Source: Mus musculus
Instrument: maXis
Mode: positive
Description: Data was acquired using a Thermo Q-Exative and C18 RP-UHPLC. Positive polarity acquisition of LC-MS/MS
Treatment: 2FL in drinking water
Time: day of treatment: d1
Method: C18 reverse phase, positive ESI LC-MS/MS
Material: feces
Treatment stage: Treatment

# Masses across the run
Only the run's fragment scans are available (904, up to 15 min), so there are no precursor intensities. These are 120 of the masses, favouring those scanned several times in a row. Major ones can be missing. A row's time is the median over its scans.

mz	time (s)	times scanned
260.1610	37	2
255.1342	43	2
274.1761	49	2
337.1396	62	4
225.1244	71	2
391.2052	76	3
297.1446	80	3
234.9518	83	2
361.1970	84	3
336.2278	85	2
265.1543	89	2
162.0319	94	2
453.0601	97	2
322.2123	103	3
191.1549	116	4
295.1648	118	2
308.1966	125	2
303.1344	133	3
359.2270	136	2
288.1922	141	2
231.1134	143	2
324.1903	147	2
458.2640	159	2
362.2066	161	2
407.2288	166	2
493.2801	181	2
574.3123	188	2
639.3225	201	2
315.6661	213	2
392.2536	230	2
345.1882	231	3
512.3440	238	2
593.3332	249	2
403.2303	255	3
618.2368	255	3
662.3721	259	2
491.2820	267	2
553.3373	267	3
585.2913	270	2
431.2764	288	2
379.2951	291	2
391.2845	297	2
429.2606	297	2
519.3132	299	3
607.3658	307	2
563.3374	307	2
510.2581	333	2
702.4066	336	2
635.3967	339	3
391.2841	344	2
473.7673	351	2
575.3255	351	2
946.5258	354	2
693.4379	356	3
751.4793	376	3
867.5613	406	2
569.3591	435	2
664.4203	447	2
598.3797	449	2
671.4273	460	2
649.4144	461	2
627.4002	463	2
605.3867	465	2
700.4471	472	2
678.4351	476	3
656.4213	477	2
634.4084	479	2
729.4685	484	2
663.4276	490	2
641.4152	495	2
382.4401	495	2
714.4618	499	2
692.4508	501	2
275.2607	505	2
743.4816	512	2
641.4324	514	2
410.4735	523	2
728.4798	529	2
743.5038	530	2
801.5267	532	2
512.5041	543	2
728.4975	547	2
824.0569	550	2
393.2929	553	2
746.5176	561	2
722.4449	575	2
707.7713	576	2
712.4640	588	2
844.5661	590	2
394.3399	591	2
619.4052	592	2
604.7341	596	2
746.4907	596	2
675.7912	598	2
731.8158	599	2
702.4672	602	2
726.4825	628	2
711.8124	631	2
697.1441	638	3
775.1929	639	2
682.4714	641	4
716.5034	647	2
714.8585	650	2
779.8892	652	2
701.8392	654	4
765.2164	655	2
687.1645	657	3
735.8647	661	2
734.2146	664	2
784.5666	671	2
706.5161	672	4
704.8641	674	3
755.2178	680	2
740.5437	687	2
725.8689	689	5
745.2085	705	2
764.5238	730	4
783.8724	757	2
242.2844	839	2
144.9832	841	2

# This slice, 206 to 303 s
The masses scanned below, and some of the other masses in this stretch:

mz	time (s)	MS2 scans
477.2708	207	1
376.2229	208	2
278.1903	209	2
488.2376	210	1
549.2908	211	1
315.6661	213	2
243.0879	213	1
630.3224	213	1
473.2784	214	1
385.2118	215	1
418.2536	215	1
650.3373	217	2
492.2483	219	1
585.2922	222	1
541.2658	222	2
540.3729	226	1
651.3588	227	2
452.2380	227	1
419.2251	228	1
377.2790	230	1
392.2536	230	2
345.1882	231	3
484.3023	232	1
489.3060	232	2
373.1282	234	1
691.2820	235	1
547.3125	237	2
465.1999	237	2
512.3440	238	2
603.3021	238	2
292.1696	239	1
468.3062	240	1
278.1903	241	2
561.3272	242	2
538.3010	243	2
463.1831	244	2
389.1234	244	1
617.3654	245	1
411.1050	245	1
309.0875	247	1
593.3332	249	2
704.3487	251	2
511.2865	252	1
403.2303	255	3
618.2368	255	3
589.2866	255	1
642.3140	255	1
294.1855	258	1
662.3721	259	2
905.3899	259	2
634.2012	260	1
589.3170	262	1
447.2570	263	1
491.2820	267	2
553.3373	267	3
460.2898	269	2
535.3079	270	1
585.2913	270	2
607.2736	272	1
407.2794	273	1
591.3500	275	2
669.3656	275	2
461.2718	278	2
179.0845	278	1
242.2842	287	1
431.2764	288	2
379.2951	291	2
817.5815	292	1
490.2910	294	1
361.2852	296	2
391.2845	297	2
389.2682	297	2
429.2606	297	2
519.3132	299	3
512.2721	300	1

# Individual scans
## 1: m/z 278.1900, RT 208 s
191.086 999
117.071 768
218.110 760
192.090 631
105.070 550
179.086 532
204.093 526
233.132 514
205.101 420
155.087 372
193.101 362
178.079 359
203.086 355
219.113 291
Composition C20H24N+; not identified further. Estimated probability 1.00.
Annotated peaks: m/z 233.132 C18H17+ (C2H7N lost) | m/z 218.110 C17H14+• | m/z 205.101 C16H13+ (C4H11N lost) | m/z 191.086 C15H11+ (C5H13N lost) | m/z 179.086 C14H11+ (C6H13N lost) | m/z 178.079 C14H10+• | m/z 155.087 C12H11+ (C8H13N lost) | m/z 117.071 C9H9+ (C11H15N lost) | m/z 105.070 C8H9+ (C12H15N lost)

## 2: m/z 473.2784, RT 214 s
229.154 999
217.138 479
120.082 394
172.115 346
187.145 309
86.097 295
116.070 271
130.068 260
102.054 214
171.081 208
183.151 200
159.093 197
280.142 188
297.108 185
By mass alone: 86.097 C5H12N+.

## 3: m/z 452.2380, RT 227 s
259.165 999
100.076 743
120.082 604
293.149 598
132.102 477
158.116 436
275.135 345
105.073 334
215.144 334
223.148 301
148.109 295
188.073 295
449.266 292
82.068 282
Not annotated.

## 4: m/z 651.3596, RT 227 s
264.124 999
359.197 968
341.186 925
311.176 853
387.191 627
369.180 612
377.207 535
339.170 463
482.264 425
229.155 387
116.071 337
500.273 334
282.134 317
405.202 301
Likely formula C32H50N4O10 ([M+H]+, ion C32H51N4O10+). Estimated probability 0.94.
Ranked candidates for C32H50N4O10 [M+H]+: CC(C)CC(NC(=O)C(Cc1ccccc1)NCC(=O)C(O)C(O)C(O)CO)C(=O)NC(CC(C)C)C(=O)N1CCCC1C(=O)O (in silico) 18% | none of these 82%
Annotated peaks: m/z 500.273 C24H40N2O9+• | m/z 482.264 C24H38N2O8+• | m/z 405.202 C21H29N2O6+ | m/z 387.191 C21H27N2O5+ | m/z 377.207 C20H29N2O5+ | m/z 369.180 C18H27NO7+• | m/z 359.197 C20H27N2O4+ | m/z 341.186 C20H25N2O3+ | m/z 339.170 C20H23N2O3+ | m/z 311.176 C19H23N2O2+ | m/z 282.134 C14H20NO5+ | m/z 264.124 C14H18NO4+ | m/z 229.155 C11H21N2O3+ | m/z 116.071 C5H10NO2+

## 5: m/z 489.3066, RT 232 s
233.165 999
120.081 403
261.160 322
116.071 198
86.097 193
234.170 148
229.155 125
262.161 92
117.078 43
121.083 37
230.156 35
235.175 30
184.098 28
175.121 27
Composition C26H41N4O5+; not identified further. Estimated probability 1.00.
Annotated peaks: m/z 261.160 C15H21N2O2+ | m/z 233.165 C14H21N2O+ | m/z 229.155 C11H21N2O3+ | m/z 120.081 C8H10N+ | m/z 116.071 C5H10NO2+ | m/z 86.097 C5H12N+

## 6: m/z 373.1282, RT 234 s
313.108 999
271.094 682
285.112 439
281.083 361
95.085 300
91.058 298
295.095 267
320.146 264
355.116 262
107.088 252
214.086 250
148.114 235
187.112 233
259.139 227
Composition C20H21O7+; not identified further. Much of the strong signal is not assigned to this ion.

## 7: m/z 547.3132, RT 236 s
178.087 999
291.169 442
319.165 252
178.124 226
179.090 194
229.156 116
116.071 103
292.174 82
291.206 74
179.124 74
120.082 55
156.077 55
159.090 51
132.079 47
Likely formula C28H42N4O7 ([M+H]+, ion C28H43N4O7+). Estimated probability 0.90.
Annotated peaks: m/z 319.165 C17H23N2O4+ | m/z 291.206 C17H27N2O2+ | m/z 229.156 C11H21N2O3+ | m/z 178.124 C11H16NO+ | m/z 178.087 C10H12NO2+ | m/z 156.077 C6H10N3O2+ | m/z 120.082 C8H10N+ | m/z 116.071 C5H10NO2+

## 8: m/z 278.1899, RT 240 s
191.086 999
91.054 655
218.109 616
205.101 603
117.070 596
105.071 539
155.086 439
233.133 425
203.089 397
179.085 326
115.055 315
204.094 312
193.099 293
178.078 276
Composition C20H24N+; not identified further. Estimated probability 1.00.
Annotated peaks: m/z 233.133 C18H17+ (C2H7N lost) | m/z 218.109 C17H14+• | m/z 205.101 C16H13+ (C4H11N lost) | m/z 204.094 C16H12+• | m/z 191.086 C15H11+ (C5H13N lost) | m/z 178.078 C14H10+• | m/z 155.086 C12H11+ (C8H13N lost) | m/z 117.070 C9H9+ (C11H15N lost) | m/z 115.055 C9H7+ (C11H17N lost) | m/z 91.054 C7H7+ (C13H17N lost)

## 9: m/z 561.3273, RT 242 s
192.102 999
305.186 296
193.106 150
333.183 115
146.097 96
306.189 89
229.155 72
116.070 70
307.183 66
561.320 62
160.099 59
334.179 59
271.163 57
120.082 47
Likely formula C29H44N4O7 ([M+H]+, ion C29H45N4O7+). Estimated probability 0.90.
Annotated peaks: m/z 333.183 C18H25N2O4+ | m/z 307.183 C20H23N2O+ | m/z 305.186 C17H25N2O3+ | m/z 271.163 C8H23N4O6+ | m/z 229.155 C11H21N2O3+ | m/z 192.102 C11H14NO2+ | m/z 146.097 C10H12N+ | m/z 120.082 C8H10N+

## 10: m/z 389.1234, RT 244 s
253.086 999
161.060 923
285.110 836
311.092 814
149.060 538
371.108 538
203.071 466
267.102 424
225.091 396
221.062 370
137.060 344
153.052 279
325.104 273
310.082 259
Composition C20H21O8+; not identified further.

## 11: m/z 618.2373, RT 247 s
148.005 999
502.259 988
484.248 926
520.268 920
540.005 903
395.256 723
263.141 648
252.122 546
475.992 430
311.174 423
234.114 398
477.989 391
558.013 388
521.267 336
Likely formula C26H45NO10S2 ([M+Na]+, ion C26H45NNaO10S2+). Estimated probability 0.91. Class: Steroids and steroid derivatives.
Ranked candidates for C26H45NO10S2 [M+Na]+: 3-Sulfocholyltaurine, CC(CCC(=O)NCCS(=O)(=O)O)C1CCC2C3C(O)CC4CC(OS(=O)(=O)O)CCC4(C)C3CC(O)C12C 8% | CC(CCC(=O)NCCS(=O)(=O)O)C1CCC2C3C(OS(=O)(=O)O)CC4CC(O)CCC4(C)C3CC(O)C12C 3% | none of these 89%
Annotated peaks: m/z 521.267 C24H43NO9S+• | m/z 252.122 C11H19NNaO4+ | m/z 234.114 C13H16NO3+ | m/z 148.005 C2H7NNaO3S+

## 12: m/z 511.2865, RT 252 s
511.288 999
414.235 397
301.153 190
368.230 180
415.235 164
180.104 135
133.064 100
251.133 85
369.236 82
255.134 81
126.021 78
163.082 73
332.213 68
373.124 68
Tentative composition C26H40N4NaO5+. Another ion of the same compound would help confirm this. Estimated probability 0.55.
Annotated peaks: m/z 511.288 C26H40N4NaO5+ precursor | m/z 255.134 C12H19N2O4+ | m/z 163.082 C4H11N4O3+

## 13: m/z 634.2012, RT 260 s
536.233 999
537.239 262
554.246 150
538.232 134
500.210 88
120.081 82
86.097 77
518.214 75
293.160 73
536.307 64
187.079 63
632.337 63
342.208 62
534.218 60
Precursor loses SO3 to 554.246. By mass alone: 120.081 C8H10N+, 86.097 C5H12N+.

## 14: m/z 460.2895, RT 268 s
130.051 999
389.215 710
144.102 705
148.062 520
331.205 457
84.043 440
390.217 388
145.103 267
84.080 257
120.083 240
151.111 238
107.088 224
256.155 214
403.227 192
Tentative composition C23H42NO8+. A better scan would help confirm this.

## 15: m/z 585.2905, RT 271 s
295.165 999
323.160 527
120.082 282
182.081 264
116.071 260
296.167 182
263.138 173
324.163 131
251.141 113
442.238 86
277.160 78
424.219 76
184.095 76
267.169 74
Likely formula C30H40N4O8 ([M+H]+, ion C30H41N4O8+). A better scan would help confirm this. Estimated probability 0.71.
Annotated peaks: m/z 442.238 C29H32NO3+ | m/z 323.160 C16H23N2O5+ | m/z 295.165 C15H23N2O4+ | m/z 277.160 C20H21O+ | m/z 251.141 C13H19N2O3+ | m/z 182.081 C9H12NO3+ | m/z 120.082 C8H10N+ | m/z 116.071 C5H10NO2+

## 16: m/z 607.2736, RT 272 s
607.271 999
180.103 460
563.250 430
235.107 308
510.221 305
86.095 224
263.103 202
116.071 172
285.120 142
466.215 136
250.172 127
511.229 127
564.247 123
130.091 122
Elutes with scan 15, and together they fit one molecule, C30H40N4O8, as [M+H]+ there and [M+Na]+ here. Going by this scan only: By mass alone: 116.071 C5H10NO2+.

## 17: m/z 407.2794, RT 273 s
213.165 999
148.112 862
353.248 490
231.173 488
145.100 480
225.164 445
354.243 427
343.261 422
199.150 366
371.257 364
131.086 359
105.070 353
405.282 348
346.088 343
Composition C24H39O5+; not identified further. Much of the strong signal is not assigned to this ion.

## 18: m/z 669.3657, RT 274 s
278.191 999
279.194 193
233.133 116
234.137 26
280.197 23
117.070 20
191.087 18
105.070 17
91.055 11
Composition C42H50N2NaO4+; not identified further. Estimated probability 0.91.
Ranked candidates for C21H25NO2 [2M+Na]+: CN(C)CCCC1(OC=O)c2ccccc2CCc2ccccc21 (in silico) 15% | none of these 85%
Annotated peaks: m/z 278.191 C20H24N+ | m/z 233.133 C18H17+

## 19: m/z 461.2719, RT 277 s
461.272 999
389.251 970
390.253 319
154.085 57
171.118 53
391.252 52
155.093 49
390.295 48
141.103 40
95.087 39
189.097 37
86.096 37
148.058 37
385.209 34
Likely formula C21H42O9 ([M+Na]+, ion C21H42NaO9+). A better scan would help confirm this. Estimated probability 0.91.
Ranked candidates for C21H42O9 [M+Na]+: CCCCCCOCCOCCOCCOCCOCCOCCOCCC(=O)O 35% | CC(O)COC(C)COC(C)COC(C)COC(C)COC(C)COCCC(=O)O 15% | none of these 50%
Annotated peaks: m/z 461.272 C21H42NaO9+ precursor | m/z 389.251 C18H38NaO7+ (C3H4O2 lost) | m/z 171.118 C13H15+

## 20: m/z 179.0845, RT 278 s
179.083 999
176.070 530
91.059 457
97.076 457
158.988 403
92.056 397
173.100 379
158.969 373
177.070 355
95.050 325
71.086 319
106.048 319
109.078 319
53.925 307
Tentative composition C14H11+. A better scan would help confirm this.

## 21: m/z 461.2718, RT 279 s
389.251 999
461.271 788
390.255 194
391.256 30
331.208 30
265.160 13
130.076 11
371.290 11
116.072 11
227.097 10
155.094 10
Likely formula C21H42O9 ([M+Na]+, ion C21H42NaO9+). Estimated probability 0.78.
Ranked candidates for C21H42O9 [M+Na]+: CC(O)COC(C)COC(C)COC(C)COC(C)COC(C)COCCC(=O)O 24% | CC(O)COC(C)COC(C)COC(C)COC(C)COC(C)COC(C)C(=O)O (in silico) 11% | none of these 65%
Annotated peaks: m/z 461.271 C21H42NaO9+ precursor | m/z 389.251 C18H38NaO7+ (C3H4O2 lost)

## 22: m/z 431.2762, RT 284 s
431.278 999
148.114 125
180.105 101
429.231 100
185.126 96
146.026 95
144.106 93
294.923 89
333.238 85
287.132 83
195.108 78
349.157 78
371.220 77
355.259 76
Tentative composition C24H40NaO5+. A better scan would help confirm this.

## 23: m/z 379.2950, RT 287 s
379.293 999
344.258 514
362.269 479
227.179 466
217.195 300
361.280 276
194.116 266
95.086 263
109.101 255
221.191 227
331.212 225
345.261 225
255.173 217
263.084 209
Precursor loses NH3 to 362.269, H2O + NH3 to 344.258. By mass alone: 109.101 C8H13+, 95.086 C7H11+.

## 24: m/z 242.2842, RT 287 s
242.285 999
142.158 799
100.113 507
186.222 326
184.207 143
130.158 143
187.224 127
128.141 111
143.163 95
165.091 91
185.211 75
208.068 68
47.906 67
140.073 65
Composition C16H36N+; not identified further. A better scan would help confirm this.

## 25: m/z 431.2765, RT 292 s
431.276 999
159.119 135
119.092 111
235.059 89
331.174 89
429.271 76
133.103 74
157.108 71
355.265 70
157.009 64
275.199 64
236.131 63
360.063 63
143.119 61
Tentative composition C24H40NaO5+. A better scan would help confirm this.

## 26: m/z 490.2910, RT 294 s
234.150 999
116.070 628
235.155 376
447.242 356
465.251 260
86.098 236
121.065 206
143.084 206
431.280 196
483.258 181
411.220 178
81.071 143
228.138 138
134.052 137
Tentative composition C26H40N3O6+. Estimated probability 0.53.
Annotated peaks: m/z 411.220 C25H31O5+ | m/z 234.150 C14H20NO2+ | m/z 121.065 C8H9O+ | m/z 116.070 C5H10NO2+ | m/z 86.098 C5H12N+

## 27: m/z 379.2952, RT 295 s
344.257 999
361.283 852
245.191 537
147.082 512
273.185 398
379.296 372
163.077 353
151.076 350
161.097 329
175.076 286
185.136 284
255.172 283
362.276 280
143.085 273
Tentative composition C22H39N2O3+. A better scan would help confirm this.

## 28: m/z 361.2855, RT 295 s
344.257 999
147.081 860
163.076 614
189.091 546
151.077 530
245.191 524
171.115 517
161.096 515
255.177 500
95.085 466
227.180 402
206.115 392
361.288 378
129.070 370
Tentative composition C22H37N2O2+.

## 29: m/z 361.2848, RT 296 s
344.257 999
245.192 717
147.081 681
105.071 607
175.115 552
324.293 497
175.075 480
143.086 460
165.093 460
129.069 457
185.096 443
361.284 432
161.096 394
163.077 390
Composition C22H37N2O2+; not identified further. A better scan would help confirm this.

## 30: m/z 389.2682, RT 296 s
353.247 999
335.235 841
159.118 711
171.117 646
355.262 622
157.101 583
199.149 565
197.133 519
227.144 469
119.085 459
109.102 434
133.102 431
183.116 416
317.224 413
Composition C24H37O4+; not identified further.

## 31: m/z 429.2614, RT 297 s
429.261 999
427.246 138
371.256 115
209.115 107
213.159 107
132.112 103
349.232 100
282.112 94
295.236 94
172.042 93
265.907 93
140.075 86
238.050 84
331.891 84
Composition C24H38NaO5+; not identified further. A better scan would help confirm this.

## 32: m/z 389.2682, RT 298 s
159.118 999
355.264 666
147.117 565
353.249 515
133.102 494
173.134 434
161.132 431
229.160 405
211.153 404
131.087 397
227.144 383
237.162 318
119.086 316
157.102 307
Composition C24H37O4+; not identified further.

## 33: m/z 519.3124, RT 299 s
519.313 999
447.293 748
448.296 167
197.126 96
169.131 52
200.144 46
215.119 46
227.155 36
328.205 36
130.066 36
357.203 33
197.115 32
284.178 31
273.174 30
Likely formula C24H48O10 ([M+Na]+, ion C24H48NaO10+). A better scan would help confirm this. Estimated probability 0.72.
Ranked candidates for C24H48O10 [M+Na]+: CC(O)COC(C)COC(C)COC(C)COC(C)COC(C)COC(C)COCCC(=O)O 16% | CC(O)COC(C)COC(C)COC(C)COC(C)COC(C)COC(C)COC(C)C(=O)O (in silico) 3% | none of these 81%
Annotated peaks: m/z 519.313 C24H48NaO10+ precursor | m/z 447.293 C21H44NaO8+ (C3H4O2 lost) | m/z 197.115 C9H18NaO3+

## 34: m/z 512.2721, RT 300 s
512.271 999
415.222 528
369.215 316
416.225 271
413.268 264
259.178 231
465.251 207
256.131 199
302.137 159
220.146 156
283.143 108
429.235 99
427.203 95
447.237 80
Unassigned.

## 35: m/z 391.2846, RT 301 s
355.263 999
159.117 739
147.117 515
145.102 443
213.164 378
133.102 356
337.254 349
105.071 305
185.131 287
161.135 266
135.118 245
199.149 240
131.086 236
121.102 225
Likely formula C24H38O4 ([M+H]+, ion C24H39O4+). Estimated probability 0.79.
Ranked candidates: CC(CCC(=O)O)C1CCC2C3CC(=O)C4CC(O)CCC4(C)C3CCC12C as [M+H]+ 16% | 3beta,7beta-Dihydroxychol-5-en-24-oic Acid, CC(CCC(=O)O)C1CCC2C3C(O)C=C4CC(O)CCC4(C)C3CCC12C as [M+H]+ 6% | Muricholic acid, CC(CCC(=O)O)C1CCC2C3C(O)C(O)C4CC(O)CCC4(C)C3CCC12C as [M+H-H2O]+ 4% | 12alpha-hydroxy-3-oxo-5beta-cholan-24-oate, CC(CCC(=O)O)C1CCC2C3CCC4CC(=O)CCC4(C)C3CC(O)C12C as [M+H]+ 4% | none of these 70%
Annotated peaks: m/z 355.263 C24H35O2+ (2 H2O lost) | m/z 337.254 C24H33O+ (3 H2O lost) | m/z 213.164 C16H21+ (C8H18O4 lost) | m/z 199.149 C15H19+ (C9H20O4 lost) | m/z 159.117 C12H15+ | m/z 147.117 C11H15+ | m/z 145.102 C11H13+ | m/z 135.118 C10H15+ | m/z 133.102 C10H13+ | m/z 131.086 C10H11+ | m/z 121.102 C9H13+ | m/z 105.071 C8H9+

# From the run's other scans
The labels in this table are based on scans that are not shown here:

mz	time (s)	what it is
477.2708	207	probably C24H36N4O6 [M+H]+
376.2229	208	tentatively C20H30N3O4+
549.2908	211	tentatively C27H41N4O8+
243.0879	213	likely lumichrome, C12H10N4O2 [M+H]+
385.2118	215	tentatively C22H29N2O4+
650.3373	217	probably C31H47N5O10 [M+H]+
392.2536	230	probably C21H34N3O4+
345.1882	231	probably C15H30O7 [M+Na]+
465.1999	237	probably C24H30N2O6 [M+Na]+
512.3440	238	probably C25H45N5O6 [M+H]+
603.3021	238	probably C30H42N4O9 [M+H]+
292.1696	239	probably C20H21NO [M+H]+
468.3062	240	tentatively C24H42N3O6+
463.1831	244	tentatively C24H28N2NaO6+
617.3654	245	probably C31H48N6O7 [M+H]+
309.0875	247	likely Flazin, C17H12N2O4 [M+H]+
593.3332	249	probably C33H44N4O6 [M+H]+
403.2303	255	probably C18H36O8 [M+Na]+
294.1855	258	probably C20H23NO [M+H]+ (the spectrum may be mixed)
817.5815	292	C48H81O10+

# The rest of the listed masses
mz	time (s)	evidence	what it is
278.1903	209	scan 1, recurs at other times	C20H24N+ (perhaps background, or a peak's tail)
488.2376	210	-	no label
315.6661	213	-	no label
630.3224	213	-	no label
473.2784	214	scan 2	no label
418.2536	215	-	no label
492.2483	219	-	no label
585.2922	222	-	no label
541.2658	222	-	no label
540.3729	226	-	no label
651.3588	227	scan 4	probably C32H50N4O10 [M+H]+
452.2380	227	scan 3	no label
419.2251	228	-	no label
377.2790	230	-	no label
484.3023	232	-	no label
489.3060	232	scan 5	C26H41N4O5+
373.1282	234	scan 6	probably C20H21O7+ (the spectrum may be mixed)
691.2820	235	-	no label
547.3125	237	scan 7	probably C28H42N4O7 [M+H]+
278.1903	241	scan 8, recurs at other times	C20H24N+ (perhaps background, or a peak's tail)
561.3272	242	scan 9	probably C29H44N4O7 [M+H]+
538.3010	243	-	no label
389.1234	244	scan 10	probably C20H21O8+
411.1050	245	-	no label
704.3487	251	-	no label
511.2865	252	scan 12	tentatively C26H40N4NaO5+
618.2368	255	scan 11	probably C26H45NO10S2 [M+Na]+
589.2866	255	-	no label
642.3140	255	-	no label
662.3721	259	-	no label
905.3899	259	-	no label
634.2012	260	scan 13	no label
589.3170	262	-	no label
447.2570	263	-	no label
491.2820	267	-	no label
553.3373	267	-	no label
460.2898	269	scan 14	tentatively C23H42NO8+
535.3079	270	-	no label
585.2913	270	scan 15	probably C30H40N4O8 [M+H]+
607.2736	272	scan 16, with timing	probably [M+Na]+ of the molecule that gives 585.2913 (C30H40N4O8)
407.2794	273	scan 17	probably C24H39O5+ (the spectrum may be mixed)
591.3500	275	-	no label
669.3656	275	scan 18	C42H50N2NaO4+
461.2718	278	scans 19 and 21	probably C21H42O9 [M+Na]+
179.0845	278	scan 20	tentatively C14H11+
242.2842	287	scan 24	probably C16H36N+
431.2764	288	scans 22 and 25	tentatively C24H40NaO5+
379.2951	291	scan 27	tentatively C22H39N2O3+
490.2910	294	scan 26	tentatively C26H40N3O6+
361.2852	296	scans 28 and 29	tentatively C22H37N2O2+
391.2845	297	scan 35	probably C24H38O4 [M+H]+
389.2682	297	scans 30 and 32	probably C24H37O4+
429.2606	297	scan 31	probably C24H38NaO5+
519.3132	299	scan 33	probably C24H48O10 [M+Na]+
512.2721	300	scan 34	no label

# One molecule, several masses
- At 270 s, 2 masses probably come from one molecule, C30H40N4O8: 585.2913 [M+H]+ and 607.2736 [M+Na]+.